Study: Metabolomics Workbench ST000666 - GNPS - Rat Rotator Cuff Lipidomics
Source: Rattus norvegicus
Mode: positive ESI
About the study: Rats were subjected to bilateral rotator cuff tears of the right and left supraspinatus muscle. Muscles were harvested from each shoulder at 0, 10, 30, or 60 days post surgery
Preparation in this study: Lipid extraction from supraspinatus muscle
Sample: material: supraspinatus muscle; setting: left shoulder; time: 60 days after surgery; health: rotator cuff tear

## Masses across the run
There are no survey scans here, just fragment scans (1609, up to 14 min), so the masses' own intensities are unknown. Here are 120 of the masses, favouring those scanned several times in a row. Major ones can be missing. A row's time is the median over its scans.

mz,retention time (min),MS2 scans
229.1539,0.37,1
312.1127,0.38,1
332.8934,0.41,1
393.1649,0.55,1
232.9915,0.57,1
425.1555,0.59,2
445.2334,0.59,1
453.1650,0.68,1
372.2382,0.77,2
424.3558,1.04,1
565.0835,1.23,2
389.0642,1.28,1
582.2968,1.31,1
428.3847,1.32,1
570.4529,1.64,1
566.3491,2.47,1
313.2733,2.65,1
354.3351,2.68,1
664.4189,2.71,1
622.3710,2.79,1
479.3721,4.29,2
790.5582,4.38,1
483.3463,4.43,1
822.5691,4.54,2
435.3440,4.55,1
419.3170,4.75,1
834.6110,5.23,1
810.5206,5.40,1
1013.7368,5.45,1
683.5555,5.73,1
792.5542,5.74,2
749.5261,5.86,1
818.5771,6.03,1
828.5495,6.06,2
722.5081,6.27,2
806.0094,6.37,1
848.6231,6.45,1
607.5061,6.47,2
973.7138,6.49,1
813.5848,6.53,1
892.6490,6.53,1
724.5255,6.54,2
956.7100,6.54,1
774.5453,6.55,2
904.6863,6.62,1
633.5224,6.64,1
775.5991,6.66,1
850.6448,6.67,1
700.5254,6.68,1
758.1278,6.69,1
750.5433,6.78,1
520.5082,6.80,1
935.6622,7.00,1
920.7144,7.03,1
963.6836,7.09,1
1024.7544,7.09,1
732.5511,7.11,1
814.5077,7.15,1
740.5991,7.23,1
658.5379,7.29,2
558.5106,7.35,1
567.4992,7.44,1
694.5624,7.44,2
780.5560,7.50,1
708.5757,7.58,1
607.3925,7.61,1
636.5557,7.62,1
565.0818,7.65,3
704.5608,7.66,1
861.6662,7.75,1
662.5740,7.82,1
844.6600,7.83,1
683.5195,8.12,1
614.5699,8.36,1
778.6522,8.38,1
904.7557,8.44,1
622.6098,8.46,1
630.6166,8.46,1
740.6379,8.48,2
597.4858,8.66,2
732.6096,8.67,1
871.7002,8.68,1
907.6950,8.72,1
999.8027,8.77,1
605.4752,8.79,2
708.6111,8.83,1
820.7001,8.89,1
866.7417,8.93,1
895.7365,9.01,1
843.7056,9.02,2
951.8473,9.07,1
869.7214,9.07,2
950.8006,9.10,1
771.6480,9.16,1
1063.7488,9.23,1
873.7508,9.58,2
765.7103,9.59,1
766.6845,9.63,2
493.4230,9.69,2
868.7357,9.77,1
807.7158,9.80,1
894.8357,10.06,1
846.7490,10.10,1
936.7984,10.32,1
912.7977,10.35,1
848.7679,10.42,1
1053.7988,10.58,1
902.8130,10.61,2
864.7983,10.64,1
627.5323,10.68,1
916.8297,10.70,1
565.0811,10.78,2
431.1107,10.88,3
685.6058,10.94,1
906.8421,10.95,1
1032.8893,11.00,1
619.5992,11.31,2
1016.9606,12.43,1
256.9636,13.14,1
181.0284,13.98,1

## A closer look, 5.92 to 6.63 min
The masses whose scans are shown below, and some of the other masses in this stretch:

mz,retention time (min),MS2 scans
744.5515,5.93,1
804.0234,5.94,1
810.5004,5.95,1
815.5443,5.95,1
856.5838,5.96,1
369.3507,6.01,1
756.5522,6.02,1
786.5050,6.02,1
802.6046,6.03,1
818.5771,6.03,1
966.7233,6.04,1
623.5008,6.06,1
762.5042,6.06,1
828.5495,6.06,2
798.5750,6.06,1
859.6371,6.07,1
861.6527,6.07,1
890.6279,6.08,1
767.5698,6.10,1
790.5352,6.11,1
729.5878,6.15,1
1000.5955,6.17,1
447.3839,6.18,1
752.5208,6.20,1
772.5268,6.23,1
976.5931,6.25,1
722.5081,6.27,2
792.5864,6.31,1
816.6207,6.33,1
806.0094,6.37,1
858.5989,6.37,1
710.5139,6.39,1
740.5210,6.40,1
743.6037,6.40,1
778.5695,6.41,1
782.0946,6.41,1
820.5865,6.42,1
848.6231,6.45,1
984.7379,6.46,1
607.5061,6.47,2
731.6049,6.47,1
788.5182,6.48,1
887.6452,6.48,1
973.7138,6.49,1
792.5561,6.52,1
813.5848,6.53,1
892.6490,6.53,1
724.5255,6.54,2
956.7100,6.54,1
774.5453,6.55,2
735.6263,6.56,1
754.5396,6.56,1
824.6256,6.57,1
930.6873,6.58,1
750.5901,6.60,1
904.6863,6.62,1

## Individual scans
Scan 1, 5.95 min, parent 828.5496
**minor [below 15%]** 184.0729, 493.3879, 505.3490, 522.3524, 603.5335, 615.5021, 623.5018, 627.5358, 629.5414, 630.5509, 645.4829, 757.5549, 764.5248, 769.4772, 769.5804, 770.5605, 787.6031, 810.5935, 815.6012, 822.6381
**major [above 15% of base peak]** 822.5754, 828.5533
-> Tentative composition C46H80NNaO8P+.
Peak assignments:
- 828.5533 = C46H80NNaO8P+ (precursor)
- 769.4772 = C43H71NaO8P+

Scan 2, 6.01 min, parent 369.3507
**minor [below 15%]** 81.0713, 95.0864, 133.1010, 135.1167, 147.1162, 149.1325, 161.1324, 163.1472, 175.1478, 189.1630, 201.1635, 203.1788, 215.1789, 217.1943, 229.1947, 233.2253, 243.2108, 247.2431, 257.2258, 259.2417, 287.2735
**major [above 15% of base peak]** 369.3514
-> Composition C27H45+; not identified further.
Peak assignments:
- 369.3514 = C27H45+ (precursor)
- 287.2735 = C21H35+
- 259.2417 = C19H31+
- 257.2258 = C19H29+
- 247.2431 = C18H31+
- 243.2108 = C18H27+
- 233.2253 = C17H29+
- 229.1947 = C17H25+
- 217.1943 = C16H25+
- 215.1789 = C16H23+
- 203.1788 = C15H23+
- 201.1635 = C15H21+
- 189.1630 = C14H21+
- 175.1478 = C13H19+
- 163.1472 = C12H19+
- 161.1324 = C12H17+
- 149.1325 = C11H17+
- 147.1162 = C11H15+
- 135.1167 = C10H15+
- 133.1010 = C10H13+
- 95.0864 = C7H11+

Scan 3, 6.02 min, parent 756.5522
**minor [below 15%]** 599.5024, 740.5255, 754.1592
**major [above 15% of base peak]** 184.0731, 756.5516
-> Ion C42H79NO8P+, likely [M+H]+ of C42H78NO8P; structure open.
Peak assignments:
- 756.5516 = C42H79NO8P+ (precursor)
- 740.5255 = C41H75NO8P+
- 599.5024 = C39H67O4+
- 184.0731 = C5H15NO4P+

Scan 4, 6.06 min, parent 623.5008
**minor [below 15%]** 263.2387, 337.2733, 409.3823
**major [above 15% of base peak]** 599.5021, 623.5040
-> Likely inorganic or metal-containing ion.

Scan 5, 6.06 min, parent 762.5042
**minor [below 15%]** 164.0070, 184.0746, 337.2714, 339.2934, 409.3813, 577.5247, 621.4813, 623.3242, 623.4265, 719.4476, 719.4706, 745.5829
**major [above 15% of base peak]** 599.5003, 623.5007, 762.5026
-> Tentative composition C43H73NO8P+.
Peak assignments:
- 762.5026 = C43H73NO8P+ (precursor)
- 719.4706 = C41H68O8P+
- 623.5007 = C41H67O4+
- 409.3813 = C30H49+

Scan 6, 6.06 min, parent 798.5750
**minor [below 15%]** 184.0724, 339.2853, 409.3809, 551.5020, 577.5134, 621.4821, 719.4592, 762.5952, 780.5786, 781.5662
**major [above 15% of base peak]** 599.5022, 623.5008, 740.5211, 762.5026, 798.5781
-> Tentative composition C44H82N2O8P+. What was isolated is the M+1 isotope of that ion.

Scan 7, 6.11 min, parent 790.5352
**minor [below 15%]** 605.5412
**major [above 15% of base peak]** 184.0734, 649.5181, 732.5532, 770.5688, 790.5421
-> Composition C45H77NO8P+; not identified further.

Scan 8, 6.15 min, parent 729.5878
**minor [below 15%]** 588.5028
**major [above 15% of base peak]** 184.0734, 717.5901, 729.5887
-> Lipid: SM 36:2;O2 (C41H81N2O6P, [M+H]+).
Peak assignments:
- 729.5887 = C41H82N2O6P+ (precursor)
- 184.0734 = C5H15NO4P+

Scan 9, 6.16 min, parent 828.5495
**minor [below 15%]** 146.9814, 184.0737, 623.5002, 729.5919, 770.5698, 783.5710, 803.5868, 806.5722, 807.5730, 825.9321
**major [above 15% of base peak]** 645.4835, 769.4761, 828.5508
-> Ion C46H80NNaO8P+, likely [M+Na]+ of C46H80NO8P; structure open.
Peak assignments:
- 828.5508 = C46H80NNaO8P+ (precursor)
- 769.4761 = C43H71NaO8P+

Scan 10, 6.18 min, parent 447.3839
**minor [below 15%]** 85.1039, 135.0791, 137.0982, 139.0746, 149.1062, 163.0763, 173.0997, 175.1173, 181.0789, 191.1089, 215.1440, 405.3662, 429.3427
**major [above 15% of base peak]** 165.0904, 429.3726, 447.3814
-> Ion C29H51O3+, likely [M+H]+ of C29H50O3; structure open. Class: Prenol lipids.
Peak assignments:
- 447.3814 = C29H51O3+ (precursor)
- 429.3726 = C29H49O2+
- 165.0904 = C10H13O2+
- 163.0763 = C10H11O2+
- 139.0746 = C8H11O2+
Ranked candidates for C29H50O3 [M+H]+:
- Tocopherylquinone, CC1=C(C)C(=O)C(CCC(C)(O)CCCC(C)CCCC(C)CCCC(C)C)=C(C)C1=O: 50%
- CC1=C(C)C(=O)C2(CCC(C)CCCC(C)CCCC(C)CCCC(C)C)OC2(C)C1=O: 6%
- CC1=C(C)C2=C(CCC(C)(CCCC(C)CCCC(C)CCCC(C)C)O2)C(C)(O)C1=O: 6%
- Cc1c(O)c(C)c2c(c1CO)OC(C)(CCCC(C)CCCC(C)CCCC(C)C)CC2: 5%
- CC1=C(C)C(C)(O)C(=O)C2=C1OC(C)(CCCC(C)CCCC(C)CCCC(C)C)CC2: 4%
- something else: 29%

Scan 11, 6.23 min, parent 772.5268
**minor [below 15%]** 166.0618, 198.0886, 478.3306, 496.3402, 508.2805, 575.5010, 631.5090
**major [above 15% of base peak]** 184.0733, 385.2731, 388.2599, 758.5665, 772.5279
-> Composition C45H75NO7P+; not identified further.
Peak assignments:
- 772.5279 = C45H75NO7P+ (precursor)
- 631.5090 = C43H67O3+
- 508.2805 = C27H43NO6P+
- 388.2599 = C20H39NO4P+
- 184.0733 = C5H15NO4P+

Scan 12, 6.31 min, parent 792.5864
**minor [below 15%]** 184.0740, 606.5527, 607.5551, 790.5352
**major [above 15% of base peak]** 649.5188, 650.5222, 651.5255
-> Tentative composition C46H83NO7P+. Class: Glycerophospholipids.

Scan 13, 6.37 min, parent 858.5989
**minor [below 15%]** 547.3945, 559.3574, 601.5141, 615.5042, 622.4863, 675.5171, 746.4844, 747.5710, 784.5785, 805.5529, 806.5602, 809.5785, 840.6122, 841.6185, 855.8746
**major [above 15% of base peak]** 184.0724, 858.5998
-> [M+H]+ of PC 42:8, C50H84NO8P (rule-based lipid annotation). Only the total of carbons and double bonds is known.
Peak assignments:
- 858.5998 = C50H85NO8P+ (precursor)
- 805.5529 = C50H78O6P+
- 747.5710 = C45H80O6P+
- 622.4863 = C40H64NO4+
- 559.3574 = C33H52O5P+
- 184.0724 = C5H15NO4P+

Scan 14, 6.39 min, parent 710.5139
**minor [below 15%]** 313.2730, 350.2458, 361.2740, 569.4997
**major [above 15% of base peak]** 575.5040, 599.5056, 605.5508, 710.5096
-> Tentative composition C40H73NO7P+. This scan alone may not settle the call.
Peak assignments:
- 710.5096 = C40H73NO7P+ (precursor)
- 605.5508 = C39H73O4+
- 599.5056 = C39H67O4+
- 575.5040 = C37H67O4+
- 361.2740 = C23H37O3+

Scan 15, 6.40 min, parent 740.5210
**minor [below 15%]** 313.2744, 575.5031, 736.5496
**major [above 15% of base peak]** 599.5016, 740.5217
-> Lipid: PE 36:4 (C41H74NO8P, [M+H]+). Only the total of carbons and double bonds is known.
Peak assignments:
- 740.5217 = C41H75NO8P+ (precursor)
- 599.5016 = C39H67O4+
- 575.5031 = C37H67O4+
- 313.2744 = C19H37O3+

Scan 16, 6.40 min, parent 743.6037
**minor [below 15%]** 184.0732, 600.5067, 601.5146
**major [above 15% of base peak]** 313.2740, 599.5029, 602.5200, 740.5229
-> Formula candidates: C42H84N2O6P+, score 0.15.

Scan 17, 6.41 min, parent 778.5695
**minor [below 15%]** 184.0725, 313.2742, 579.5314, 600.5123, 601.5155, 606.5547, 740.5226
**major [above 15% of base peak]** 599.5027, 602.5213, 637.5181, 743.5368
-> Tentative composition C45H81NO7P+.
Peak assignments:
- 743.5368 = C45H76O6P+
- 599.5027 = C39H67O4+
- 184.0725 = C5H15NO4P+

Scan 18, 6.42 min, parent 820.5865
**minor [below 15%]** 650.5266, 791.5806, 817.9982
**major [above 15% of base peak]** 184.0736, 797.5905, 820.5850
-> Tentative composition C47H83NO8P+.
Peak assignments:
- 820.5850 = C47H83NO8P+ (precursor)
- 184.0736 = C5H15NO4P+

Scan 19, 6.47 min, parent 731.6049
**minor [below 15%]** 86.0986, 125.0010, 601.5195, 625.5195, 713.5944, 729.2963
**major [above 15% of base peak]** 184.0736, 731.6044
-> sphingomyelin; SM 36:1;O2; C41H83N2O6P; [M+H]+. Only the total of carbons and double bonds is known.
Peak assignments:
- 731.6044 = C41H84N2O6P+ (precursor)
- 713.5944 = C41H82N2O5P+
- 184.0736 = C5H15NO4P+

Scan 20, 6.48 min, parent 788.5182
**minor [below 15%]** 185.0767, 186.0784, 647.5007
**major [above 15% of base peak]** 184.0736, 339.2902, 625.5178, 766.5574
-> Tentative composition C45H75NO8P+.
Peak assignments:
- 625.5178 = C41H69O4+
- 339.2902 = C21H39O3+
- 184.0736 = C5H15NO4P+

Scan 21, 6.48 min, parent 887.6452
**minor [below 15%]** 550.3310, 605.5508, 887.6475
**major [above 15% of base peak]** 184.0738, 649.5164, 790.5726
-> Probably PC 40:4;O2, C48H88NO10P, as [M+NH4]+.
Peak assignments:
- 887.6475 = C48H92N2O10P+ (precursor)
- 790.5726 = C46H81NO7P+
- 184.0738 = C5H15NO4P+

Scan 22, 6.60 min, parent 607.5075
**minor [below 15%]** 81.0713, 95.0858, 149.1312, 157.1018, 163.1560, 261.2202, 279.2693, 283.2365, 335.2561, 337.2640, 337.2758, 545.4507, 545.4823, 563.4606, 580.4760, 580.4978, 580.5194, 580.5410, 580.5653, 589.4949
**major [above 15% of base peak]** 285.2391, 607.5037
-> Neutral losses: HCN to 580.4978. Fragments with one fitting formula: 163.1560 C6H19N4O+, 157.1018 C12H13+, 95.0858 C7H11+.

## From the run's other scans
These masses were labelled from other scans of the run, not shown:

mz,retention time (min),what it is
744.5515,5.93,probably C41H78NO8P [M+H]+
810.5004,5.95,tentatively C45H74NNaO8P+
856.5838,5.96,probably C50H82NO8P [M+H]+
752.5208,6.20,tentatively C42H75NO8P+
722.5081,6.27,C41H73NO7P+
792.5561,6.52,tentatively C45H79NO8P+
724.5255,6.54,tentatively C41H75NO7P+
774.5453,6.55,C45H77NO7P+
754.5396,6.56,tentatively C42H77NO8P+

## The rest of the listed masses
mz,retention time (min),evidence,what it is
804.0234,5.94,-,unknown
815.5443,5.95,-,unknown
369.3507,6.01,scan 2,C27H45+
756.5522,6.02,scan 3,probably C42H78NO8P [M+H]+
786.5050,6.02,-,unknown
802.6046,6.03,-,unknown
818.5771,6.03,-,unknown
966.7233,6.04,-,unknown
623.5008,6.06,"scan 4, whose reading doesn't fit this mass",unknown
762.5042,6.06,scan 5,tentatively C43H73NO8P+
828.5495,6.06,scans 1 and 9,probably C46H80NO8P [M+Na]+
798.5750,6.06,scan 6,perhaps an isotope peak of C44H82N2O8P+
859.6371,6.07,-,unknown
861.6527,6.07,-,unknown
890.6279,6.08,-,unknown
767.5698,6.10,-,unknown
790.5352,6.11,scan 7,probably C45H77NO8P+
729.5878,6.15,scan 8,"SM 36:2;O2, C41H81N2O6P [M+H]+"
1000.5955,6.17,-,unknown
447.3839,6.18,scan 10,probably C29H50O3 [M+H]+
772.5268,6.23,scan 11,C45H75NO7P+
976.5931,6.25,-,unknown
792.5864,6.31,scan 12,tentatively C46H83NO7P+
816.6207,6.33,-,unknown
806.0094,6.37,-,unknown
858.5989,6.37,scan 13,"PC 42:8, C50H84NO8P [M+H]+"
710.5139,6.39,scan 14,tentatively C40H73NO7P+
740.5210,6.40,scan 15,"PE 36:4, C41H74NO8P [M+H]+"
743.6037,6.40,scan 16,unknown
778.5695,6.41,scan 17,tentatively C45H81NO7P+
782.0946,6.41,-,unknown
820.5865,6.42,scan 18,tentatively C47H83NO8P+
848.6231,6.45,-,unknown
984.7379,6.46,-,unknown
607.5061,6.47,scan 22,unknown
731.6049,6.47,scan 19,"SM 36:1;O2, C41H83N2O6P [M+H]+"
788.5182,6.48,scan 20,tentatively C45H75NO8P+
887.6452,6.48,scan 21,"likely PC 40:4;O2, C48H88NO10P [M+NH4]+"
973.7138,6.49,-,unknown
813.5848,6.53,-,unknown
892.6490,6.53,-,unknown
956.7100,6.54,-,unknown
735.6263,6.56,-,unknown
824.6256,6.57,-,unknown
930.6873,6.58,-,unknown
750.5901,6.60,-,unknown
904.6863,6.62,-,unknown